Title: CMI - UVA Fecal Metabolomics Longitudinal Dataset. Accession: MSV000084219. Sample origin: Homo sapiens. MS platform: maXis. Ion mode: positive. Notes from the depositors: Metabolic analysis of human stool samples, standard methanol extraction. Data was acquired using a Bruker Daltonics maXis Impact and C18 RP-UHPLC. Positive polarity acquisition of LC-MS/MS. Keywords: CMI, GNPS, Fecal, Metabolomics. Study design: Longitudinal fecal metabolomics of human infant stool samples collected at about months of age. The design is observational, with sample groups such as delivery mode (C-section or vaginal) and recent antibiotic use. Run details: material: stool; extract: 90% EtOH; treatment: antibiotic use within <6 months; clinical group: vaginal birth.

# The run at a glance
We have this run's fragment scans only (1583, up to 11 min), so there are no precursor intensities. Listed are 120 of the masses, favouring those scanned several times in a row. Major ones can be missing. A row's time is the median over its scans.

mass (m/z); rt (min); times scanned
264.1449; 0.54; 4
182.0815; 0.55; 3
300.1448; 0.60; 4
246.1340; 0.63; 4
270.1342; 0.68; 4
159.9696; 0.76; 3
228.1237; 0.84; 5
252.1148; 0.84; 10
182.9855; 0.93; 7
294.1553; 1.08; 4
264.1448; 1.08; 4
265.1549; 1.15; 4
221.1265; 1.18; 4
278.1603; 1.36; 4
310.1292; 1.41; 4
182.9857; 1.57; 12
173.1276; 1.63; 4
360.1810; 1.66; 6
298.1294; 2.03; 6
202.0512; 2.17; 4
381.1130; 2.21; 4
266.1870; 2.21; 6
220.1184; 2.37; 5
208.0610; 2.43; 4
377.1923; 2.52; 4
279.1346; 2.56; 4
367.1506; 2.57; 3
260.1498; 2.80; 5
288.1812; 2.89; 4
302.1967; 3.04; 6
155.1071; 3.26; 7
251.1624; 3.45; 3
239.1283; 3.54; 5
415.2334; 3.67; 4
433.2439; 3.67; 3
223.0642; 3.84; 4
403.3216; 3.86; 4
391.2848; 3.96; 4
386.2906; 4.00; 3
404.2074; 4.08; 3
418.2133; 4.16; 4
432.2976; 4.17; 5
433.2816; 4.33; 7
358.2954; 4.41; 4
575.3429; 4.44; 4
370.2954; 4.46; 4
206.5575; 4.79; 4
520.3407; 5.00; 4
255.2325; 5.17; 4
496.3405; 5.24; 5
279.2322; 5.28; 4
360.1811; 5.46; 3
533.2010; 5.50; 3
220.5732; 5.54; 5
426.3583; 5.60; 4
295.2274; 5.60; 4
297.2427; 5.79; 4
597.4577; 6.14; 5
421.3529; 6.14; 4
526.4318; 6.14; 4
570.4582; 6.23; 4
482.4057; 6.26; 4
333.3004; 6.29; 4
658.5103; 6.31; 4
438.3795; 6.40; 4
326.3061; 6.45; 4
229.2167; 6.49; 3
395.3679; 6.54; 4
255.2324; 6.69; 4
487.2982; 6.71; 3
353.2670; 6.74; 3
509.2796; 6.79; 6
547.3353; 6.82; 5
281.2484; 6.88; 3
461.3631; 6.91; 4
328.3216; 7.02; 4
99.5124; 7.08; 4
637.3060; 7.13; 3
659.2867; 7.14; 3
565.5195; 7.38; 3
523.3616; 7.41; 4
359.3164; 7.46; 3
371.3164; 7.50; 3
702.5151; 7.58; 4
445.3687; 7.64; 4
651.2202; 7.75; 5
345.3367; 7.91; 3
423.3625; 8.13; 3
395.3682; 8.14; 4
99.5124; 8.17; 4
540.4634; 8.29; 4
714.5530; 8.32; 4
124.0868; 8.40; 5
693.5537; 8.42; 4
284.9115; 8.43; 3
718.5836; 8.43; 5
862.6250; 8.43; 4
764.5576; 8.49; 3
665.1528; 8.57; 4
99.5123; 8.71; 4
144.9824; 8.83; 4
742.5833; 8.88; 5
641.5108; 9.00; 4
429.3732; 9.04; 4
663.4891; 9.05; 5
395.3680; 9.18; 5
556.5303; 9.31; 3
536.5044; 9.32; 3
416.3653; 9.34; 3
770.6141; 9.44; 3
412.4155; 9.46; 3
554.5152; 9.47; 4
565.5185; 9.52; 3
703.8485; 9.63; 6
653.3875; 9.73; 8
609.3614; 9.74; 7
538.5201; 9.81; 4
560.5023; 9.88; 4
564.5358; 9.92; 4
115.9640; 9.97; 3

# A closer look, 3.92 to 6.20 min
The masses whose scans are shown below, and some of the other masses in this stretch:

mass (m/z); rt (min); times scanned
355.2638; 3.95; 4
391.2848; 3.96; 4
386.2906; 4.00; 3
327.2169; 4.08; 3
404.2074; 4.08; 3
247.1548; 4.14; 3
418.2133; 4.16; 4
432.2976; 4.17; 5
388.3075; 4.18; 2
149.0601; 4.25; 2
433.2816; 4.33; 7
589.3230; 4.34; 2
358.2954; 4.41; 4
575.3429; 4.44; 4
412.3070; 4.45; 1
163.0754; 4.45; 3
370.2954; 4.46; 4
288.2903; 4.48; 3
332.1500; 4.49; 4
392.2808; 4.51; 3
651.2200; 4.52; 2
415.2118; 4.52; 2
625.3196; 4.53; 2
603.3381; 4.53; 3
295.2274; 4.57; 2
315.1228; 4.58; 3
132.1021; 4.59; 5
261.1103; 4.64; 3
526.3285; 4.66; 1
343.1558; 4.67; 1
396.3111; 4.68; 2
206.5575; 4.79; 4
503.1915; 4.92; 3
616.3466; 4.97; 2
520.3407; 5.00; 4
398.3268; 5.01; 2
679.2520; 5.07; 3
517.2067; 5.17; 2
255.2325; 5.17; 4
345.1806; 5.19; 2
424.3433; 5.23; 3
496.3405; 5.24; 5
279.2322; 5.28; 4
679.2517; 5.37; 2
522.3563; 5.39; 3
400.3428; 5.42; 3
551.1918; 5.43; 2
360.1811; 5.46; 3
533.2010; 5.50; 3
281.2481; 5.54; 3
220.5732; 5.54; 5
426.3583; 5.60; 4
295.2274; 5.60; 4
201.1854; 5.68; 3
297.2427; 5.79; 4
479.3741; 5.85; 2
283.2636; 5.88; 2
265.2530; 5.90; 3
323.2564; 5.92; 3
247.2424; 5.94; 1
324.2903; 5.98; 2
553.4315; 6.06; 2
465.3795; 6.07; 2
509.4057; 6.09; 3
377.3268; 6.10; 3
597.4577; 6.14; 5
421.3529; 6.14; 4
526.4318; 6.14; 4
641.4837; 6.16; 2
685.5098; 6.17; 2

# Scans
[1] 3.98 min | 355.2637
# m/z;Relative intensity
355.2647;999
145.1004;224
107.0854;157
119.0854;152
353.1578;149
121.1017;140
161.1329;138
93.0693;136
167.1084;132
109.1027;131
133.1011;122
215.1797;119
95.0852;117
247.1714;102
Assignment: The ion is C24H35O2+. Estimated probability 1.00.
Structure candidates for C24H38O4 [M+H-2H2O]+, most likely first: Apocholic acid, CC(CCC(=O)O)C1CCC2=C3CCC4CC(O)CCC4(C)C3CC(O)C21C (8%); CC(CCC(=O)O)C1CCC2C3C(O)CC4CCC=CC4(C)C3CC(O)C12C (8%); none of these (84%)
Peak assignments: m/z 93.0693 C7H9+; m/z 95.0852 C7H11+; m/z 107.0854 C8H11+; m/z 119.0854 C9H11+; m/z 121.1017 C9H13+; m/z 133.1011 C10H13+; m/z 145.1004 C11H13+; m/z 161.1329 C12H17+; m/z 215.1797 C16H23+; m/z 355.2647 precursor

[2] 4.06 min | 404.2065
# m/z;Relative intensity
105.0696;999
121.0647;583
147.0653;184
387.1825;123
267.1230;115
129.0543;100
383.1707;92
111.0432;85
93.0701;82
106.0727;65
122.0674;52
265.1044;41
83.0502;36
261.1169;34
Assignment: Likely formula C22H26O6 ([M+NH4]+, ion C22H30NO6+). Estimated probability 0.92.
Structure candidates for C22H26O6 [M+NH4]+, most likely first: Cc1ccc(C2OC3COC(c4ccc(C)cc4)OC3C(C(O)CO)O2)cc1 (47%); Cc1ccc(C2OCC(C(O)C(O)C3COC(c4ccc(C)cc4)O3)O2)cc1 (9%); Cc1ccccc1C1OC2COC(c3ccccc3C)OC2C(C(O)CO)O1 (4%); Cc1ccc(C2OCC(C3OC(c4ccc(C)cc4)OC3C(O)CO)O2)cc1 (3%); none of these (37%)
Peak assignments: m/z 93.0701 C7H9+; m/z 105.0696 C8H9+; m/z 111.0432 C6H7O2+; m/z 121.0647 C8H9O+; m/z 129.0543 C6H9O3+; m/z 147.0653 C6H11O4+; m/z 267.1230 C14H19O5+

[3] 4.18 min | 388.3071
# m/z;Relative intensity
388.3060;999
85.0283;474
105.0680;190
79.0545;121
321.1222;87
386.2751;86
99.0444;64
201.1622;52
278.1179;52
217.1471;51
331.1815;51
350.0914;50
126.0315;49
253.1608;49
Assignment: acylcarnitine; CAR 14:0;O; C21H41NO5; [M+H]+.
Peak assignments: m/z 79.0545 C6H7+; m/z 85.0283 C4H5O2+; m/z 99.0444 C5H7O2+; m/z 126.0315 C6H6O3+•; m/z 388.3060 precursor

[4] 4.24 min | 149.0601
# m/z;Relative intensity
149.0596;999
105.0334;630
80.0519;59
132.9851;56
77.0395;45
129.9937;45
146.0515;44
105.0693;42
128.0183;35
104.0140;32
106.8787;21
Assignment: Likely formula C9H8O2 ([M+H]+, ion C9H9O2+). Estimated probability 0.99.
Structure candidates for C9H8O2 [M+H]+, most likely first: Cinnamic acid, O=C(O)C=Cc1ccccc1 (31%); Vinyl benzoate, C=COC(=O)c1ccccc1 (9%); none of these (60%)
Peak assignments: m/z 77.0395 C6H5+ loss of C3H4O2; m/z 105.0334 C7H5O+ loss of C2H4O; m/z 105.0693 C8H9+ loss of CO2; m/z 149.0596 precursor

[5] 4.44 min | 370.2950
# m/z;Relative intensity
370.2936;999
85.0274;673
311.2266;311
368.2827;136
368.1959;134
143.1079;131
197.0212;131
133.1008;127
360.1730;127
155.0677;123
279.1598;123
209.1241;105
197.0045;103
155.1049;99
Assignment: The ion is C21H40NO4+. A better scan would help confirm this.

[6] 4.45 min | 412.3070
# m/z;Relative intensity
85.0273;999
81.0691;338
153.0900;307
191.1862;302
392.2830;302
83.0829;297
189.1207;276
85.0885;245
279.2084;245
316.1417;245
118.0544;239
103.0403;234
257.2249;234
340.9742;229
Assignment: No confident match or formula.

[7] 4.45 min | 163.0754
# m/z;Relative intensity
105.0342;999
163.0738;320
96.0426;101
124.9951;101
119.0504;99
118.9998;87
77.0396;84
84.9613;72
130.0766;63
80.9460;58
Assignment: Likely formula C10H10O2 ([M+H]+, ion C10H11O2+). Estimated probability 0.97.
Structure candidates for C10H10O2 [M+H]+, most likely first: Benzoylacetone, CC(=O)CC(=O)c1ccccc1 (44%); 1-(7-methoxycyclohepta-1,3,4,6-tetraen-1-yl)ethanone, COC1=CC=C=CC=C1C(C)=O (15%); COC#Cc1ccc(OC)cc1 (9%); none of these (32%)
Peak assignments: m/z 77.0396 C6H5+ loss of C4H6O2; m/z 105.0342 C7H5O+ loss of C3H6O; m/z 163.0738 precursor

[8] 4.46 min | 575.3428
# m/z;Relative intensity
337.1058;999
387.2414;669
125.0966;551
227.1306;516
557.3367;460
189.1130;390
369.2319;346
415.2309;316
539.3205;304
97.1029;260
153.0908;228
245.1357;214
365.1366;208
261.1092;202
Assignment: Tentative composition C29H51O11+. A better scan would help confirm this.

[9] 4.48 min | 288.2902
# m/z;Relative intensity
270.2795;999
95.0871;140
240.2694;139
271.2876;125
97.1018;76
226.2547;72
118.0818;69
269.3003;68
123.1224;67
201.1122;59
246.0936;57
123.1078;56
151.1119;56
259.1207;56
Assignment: Likely formula C17H37NO2 ([M+H]+, ion C17H38NO2+). Estimated probability 0.78.
Peak assignments: m/z 97.1018 C7H13+; m/z 240.2694 C16H34N+ loss of CH4O2; m/z 270.2795 C17H36NO+ loss of H2O

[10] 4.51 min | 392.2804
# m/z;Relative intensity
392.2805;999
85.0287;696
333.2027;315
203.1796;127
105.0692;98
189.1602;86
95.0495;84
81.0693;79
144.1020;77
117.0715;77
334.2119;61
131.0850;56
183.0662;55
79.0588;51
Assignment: Likely formula C23H37NO4 ([M+H]+, ion C23H38NO4+). Estimated probability 0.82.
Peak assignments: m/z 81.0693 C6H9+; m/z 85.0287 C4H5O2+; m/z 95.0495 C6H7O+; m/z 105.0692 C8H9+; m/z 131.0850 C10H11+; m/z 144.1020 C7H14NO2+; m/z 183.0662 C9H11O4+; m/z 203.1796 C15H23+; m/z 392.2805 precursor

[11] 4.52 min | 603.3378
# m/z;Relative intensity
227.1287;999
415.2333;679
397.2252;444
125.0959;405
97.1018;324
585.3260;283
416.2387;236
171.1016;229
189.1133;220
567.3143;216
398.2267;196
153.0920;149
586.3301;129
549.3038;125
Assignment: Tentative composition C30H51O12+.
Peak assignments: m/z 97.1018 C7H13+; m/z 125.0959 C8H13O+; m/z 153.0920 C9H13O2+; m/z 171.1016 C9H15O3+; m/z 189.1133 C9H17O4+; m/z 227.1287 C12H19O4+; m/z 415.2333 C21H35O8+; m/z 585.3260 C30H49O11+ loss of H2O

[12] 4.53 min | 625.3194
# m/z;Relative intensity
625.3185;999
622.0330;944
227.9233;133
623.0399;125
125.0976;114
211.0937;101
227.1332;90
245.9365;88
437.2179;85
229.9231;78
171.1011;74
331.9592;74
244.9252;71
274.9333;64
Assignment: Tentative composition C30H50NaO12+. A better scan would help confirm this. Some main peaks are unassigned, so the spectrum may be mixed.

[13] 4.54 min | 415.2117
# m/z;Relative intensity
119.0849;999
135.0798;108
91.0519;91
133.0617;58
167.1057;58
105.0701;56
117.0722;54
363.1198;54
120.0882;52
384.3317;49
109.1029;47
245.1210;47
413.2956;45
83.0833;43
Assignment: The ion is C24H31O6+. Estimated probability 0.99.
Peak assignments: m/z 105.0701 C8H9+; m/z 119.0849 C9H11+; m/z 135.0798 C9H11O+

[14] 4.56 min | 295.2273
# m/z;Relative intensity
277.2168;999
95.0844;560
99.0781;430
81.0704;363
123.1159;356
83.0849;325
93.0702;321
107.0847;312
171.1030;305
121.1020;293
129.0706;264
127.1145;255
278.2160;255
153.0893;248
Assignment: The ion is C18H31O3+.

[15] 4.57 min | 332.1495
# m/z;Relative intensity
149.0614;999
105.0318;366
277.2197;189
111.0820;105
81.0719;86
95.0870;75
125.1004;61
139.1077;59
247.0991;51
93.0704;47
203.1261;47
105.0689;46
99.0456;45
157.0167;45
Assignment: The ion is C18H22NO5+. Some main peaks are unassigned, so the spectrum may be mixed.

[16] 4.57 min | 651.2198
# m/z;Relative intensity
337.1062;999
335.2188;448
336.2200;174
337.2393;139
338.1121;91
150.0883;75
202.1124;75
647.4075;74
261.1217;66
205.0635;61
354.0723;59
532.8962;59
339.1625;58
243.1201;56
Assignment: Tentative composition C36H36NaO10+. A better scan would help confirm this. Estimated probability 0.80.
Peak assignments: m/z 205.0635 C13H10NaO+; m/z 243.1201 C10H20NaO5+

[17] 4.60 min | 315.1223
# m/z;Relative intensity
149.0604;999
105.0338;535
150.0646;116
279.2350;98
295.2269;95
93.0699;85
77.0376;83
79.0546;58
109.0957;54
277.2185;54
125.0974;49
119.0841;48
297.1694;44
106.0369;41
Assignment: [M+H]+ of C18H18O5; best candidate, uncertain: Diethylene glycol dibenzoate, O=C(OCCOCCOC(=O)c1ccccc1)c1ccccc1. Estimated probability 0.52.
Structure candidates for C18H18O5 [M+H]+, most likely first: Diethylene glycol dibenzoate, O=C(OCCOCCOC(=O)c1ccccc1)c1ccccc1 (52%); 2-[2-(2-benzoyloxyethoxy)ethyl]benzoic acid, O=C(OCCOCCc1ccccc1C(=O)O)c1ccccc1 (4%); none of these (44%)
Peak assignments: m/z 79.0546 C6H7+; m/z 93.0699 C7H9+; m/z 105.0338 C7H5O+; m/z 149.0604 C9H9O2+

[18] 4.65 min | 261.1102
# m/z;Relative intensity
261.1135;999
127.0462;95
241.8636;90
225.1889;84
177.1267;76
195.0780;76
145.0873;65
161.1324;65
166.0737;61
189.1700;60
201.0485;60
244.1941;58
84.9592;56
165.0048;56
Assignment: Fragments with one fitting formula: 161.1324 C12H17+.

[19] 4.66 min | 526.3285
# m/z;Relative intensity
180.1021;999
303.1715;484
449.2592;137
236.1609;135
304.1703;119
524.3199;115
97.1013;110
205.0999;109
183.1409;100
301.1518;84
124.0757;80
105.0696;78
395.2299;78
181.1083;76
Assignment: Fragments with one fitting formula: 124.0757 C7H10NO+, 105.0696 C8H9+, 97.1013 C7H13+.

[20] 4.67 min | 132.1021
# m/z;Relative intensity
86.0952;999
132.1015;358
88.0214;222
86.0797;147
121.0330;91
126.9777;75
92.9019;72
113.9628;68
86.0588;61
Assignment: The ion is C6H14NO2+.

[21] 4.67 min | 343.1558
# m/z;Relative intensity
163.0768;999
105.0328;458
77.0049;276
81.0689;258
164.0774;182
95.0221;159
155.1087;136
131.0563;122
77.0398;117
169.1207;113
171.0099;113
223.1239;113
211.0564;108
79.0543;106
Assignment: The ion is C20H23O5+. A better scan would help confirm this.

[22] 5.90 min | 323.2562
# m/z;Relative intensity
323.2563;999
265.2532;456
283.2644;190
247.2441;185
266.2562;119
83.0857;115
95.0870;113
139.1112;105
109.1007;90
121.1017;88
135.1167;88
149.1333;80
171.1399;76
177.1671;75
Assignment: Tentative composition C18H36NaO3+. Estimated probability 0.85.
Peak assignments: m/z 83.0857 C6H11+; m/z 109.1007 C8H13+; m/z 121.1017 C9H13+; m/z 135.1167 C10H15+; m/z 139.1112 C9H15O+; m/z 149.1333 C11H17+; m/z 265.2532 C18H33O+; m/z 283.2644 C18H35O2+ loss of HNaO; m/z 323.2563 precursor

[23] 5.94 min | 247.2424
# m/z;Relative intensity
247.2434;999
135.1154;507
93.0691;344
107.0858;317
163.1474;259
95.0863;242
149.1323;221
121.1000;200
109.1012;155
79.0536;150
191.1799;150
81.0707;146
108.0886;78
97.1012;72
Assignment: The ion is C18H31+. Estimated probability 1.00.
Peak assignments: m/z 79.0536 C6H7+; m/z 81.0707 C6H9+; m/z 93.0691 C7H9+; m/z 95.0863 C7H11+; m/z 97.1012 C7H13+; m/z 107.0858 C8H11+; m/z 109.1012 C8H13+; m/z 149.1323 C11H17+ loss of C7H14; m/z 163.1474 C12H19+ loss of C6H12; m/z 191.1799 C14H23+ loss of C4H8; m/z 247.2434 precursor

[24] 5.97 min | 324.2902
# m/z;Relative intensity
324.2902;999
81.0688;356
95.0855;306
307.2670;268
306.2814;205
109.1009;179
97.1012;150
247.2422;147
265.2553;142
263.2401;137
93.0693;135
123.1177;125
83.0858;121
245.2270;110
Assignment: The ion is C20H38NO2+.

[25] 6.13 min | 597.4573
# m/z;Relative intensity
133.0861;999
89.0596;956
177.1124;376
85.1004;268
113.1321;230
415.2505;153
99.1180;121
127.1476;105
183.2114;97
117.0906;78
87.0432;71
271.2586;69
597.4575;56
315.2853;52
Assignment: Likely formula C31H64O10 ([M+H]+, ion C31H65O10+). Estimated probability 0.81. Likely class: Organooxygen compounds.
Structure candidates for C31H64O10 [M+H]+, most likely first: CCCCCCCCCCCCCOCCOCCOCCOCCOCCOCCOCCOCCOCCO (35%); CCCCCCCCCCC(C)COCCOCCOCCOCCOCCOCCOCCOCCOCCO (4%); CC(C)CCCCCCCCCCOCCOCCOCCOCCOCCOCCOCCOCCOCCO (4%); CCCCCCCC(CCCCC)OCCOCCOCCOCCOCCOCCOCCOCCOCCO (3%); none of these (54%)
Peak assignments: m/z 85.1004 C6H13+; m/z 87.0432 C4H7O2+; m/z 89.0596 C4H9O2+; m/z 113.1321 C8H17+; m/z 117.0906 C6H13O2+; m/z 127.1476 C9H19+; m/z 133.0861 C6H13O3+; m/z 177.1124 C8H17O4+; m/z 183.2114 C13H27+; m/z 597.4575 precursor

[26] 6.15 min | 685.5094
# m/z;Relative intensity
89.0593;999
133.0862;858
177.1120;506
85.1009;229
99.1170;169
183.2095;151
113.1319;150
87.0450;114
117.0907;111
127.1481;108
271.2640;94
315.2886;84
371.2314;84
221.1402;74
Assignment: [M+H]+ of C35H72O12; a weak lead is CCCCCCCCCCCCCOCCOCCOCCOCCOCCOCCOCCOCCOCCOCCOCCO or something close to it. Estimated probability 0.51. Likely class: Organooxygen compounds.
Structure candidates for C35H72O12 [M+H]+, most likely first: CCCCCCCCCCCCCOCCOCCOCCOCCOCCOCCOCCOCCOCCOCCOCCO (37%); CC(C)CCCCCCCCCCOCCOCCOCCOCCOCCOCCOCCOCCOCCOCCOCCO (4%); none of these (59%)
Peak assignments: m/z 85.1009 C6H13+; m/z 87.0450 C4H7O2+; m/z 89.0593 C4H9O2+; m/z 99.1170 C7H15+; m/z 113.1319 C8H17+; m/z 117.0907 C6H13O2+; m/z 127.1481 C9H19+; m/z 133.0862 C6H13O3+; m/z 177.1120 C8H17O4+; m/z 271.2640 C17H35O2+; m/z 315.2886 C19H39O3+

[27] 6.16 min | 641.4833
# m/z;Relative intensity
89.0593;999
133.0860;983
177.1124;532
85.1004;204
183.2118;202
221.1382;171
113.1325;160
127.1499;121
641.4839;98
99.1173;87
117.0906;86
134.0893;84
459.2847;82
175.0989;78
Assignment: [M+H]+ of C33H68O11; a weak lead is C13-Alcohol-10-ethoxylate, CCCCCCCCCCCCCOCCOCCOCCOCCOCCOCCOCCOCCOCCOCCO or something close to it. Estimated probability 0.51.
Structure candidates for C33H68O11 [M+H]+, most likely first: C13-Alcohol-10-ethoxylate, CCCCCCCCCCCCCOCCOCCOCCOCCOCCOCCOCCOCCOCCOCCO (34%); CC(C)CCCCCCCCCCOCCOCCOCCOCCOCCOCCOCCOCCOCCOCCO (3%); none of these (63%)
Peak assignments: m/z 85.1004 C6H13+; m/z 89.0593 C4H9O2+; m/z 99.1173 C7H15+; m/z 113.1325 C8H17+; m/z 117.0906 C6H13O2+; m/z 133.0860 C6H13O3+; m/z 177.1124 C8H17O4+; m/z 183.2118 C13H27+; m/z 221.1382 C10H21O5+; m/z 641.4839 precursor

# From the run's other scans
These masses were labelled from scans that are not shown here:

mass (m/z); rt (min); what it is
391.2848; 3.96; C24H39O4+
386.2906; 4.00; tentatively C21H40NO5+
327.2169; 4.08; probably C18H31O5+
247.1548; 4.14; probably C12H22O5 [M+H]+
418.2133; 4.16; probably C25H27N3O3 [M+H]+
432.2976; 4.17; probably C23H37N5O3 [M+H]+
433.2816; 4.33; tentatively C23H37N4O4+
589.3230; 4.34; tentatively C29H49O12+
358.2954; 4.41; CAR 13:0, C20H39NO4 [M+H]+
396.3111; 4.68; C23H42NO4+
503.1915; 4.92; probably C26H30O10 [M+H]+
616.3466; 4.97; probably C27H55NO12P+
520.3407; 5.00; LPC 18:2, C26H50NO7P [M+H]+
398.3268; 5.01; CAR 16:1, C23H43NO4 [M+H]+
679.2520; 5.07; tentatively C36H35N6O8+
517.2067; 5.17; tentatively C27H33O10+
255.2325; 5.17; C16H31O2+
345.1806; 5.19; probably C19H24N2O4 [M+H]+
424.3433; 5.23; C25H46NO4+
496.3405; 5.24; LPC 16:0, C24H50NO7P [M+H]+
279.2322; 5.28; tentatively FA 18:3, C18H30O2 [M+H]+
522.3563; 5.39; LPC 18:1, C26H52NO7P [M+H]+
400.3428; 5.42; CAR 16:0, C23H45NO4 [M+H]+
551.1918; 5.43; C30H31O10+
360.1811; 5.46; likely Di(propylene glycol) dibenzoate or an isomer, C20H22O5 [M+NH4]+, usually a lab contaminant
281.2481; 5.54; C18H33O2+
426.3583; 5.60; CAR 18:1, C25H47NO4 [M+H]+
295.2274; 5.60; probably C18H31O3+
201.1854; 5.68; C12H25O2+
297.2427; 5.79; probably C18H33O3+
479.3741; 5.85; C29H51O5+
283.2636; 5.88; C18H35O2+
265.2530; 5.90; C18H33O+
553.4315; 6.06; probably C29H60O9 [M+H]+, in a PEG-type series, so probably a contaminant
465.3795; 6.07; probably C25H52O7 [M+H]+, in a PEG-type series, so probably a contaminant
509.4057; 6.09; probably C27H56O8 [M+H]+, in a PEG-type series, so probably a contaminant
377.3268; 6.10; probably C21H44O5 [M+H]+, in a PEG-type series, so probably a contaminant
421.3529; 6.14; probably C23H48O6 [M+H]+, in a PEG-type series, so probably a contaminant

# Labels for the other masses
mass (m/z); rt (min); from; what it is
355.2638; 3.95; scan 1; C24H35O2+
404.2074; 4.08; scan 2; probably C22H26O6 [M+NH4]+
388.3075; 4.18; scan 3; CAR 14:0;O, C21H41NO5 [M+H]+
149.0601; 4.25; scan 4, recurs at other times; probably C9H8O2 [M+H]+ (perhaps background, or a peak's tail)
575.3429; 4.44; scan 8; tentatively C29H51O11+
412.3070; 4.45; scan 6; unassigned
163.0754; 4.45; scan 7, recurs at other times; probably C10H10O2 [M+H]+ (perhaps background, or a peak's tail)
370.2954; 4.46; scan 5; probably C21H40NO4+
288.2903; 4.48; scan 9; probably C17H37NO2 [M+H]+
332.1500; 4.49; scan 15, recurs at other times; probably C18H22NO5+ (the spectrum may be mixed) (perhaps background, or a peak's tail)
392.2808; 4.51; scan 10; probably C23H37NO4 [M+H]+
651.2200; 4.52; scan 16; tentatively C36H36NaO10+
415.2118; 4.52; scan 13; C24H31O6+
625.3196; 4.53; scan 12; tentatively C30H50NaO12+ (the spectrum may be mixed)
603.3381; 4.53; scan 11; tentatively C30H51O12+
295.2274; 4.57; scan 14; probably C18H31O3+
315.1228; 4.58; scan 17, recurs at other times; tentatively Diethylene glycol dibenzoate, C18H18O5 [M+H]+, usually a lab contaminant (perhaps background, or a peak's tail)
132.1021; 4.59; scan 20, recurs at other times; probably C6H14NO2+ (perhaps background, or a peak's tail)
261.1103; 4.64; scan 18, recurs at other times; unassigned (perhaps background, or a peak's tail)
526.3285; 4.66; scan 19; unassigned
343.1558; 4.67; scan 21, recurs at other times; probably C20H23O5+ (perhaps background, or a peak's tail)
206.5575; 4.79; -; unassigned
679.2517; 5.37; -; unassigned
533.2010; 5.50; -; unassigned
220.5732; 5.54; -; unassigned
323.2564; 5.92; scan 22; tentatively C18H36NaO3+
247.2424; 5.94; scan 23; C18H31+
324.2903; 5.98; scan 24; probably C20H38NO2+
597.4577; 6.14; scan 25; probably C31H64O10 [M+H]+, in a PEG-type series, so probably a contaminant
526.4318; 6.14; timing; probably [M+NH4]+ of the molecule that gives 509.4057 (C27H56O8), in a PEG-type series, so probably a contaminant
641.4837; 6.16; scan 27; tentatively C13-Alcohol-10-ethoxylate or an isomer, C33H68O11 [M+H]+, usually a lab contaminant
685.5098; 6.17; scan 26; tentatively CCCCCCCCCCCCCOCCOCCOCCOCCOCCOCCOCCOCCOCCOCCOCCO or an isomer, C35H72O12 [M+H]+, usually a lab contaminant

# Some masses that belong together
- At 6.09 min, 2 masses probably come from one molecule, C27H56O8, in a PEG-type series, so probably a contaminant: 509.4057 [M+H]+ and 526.4318 [M+NH4]+.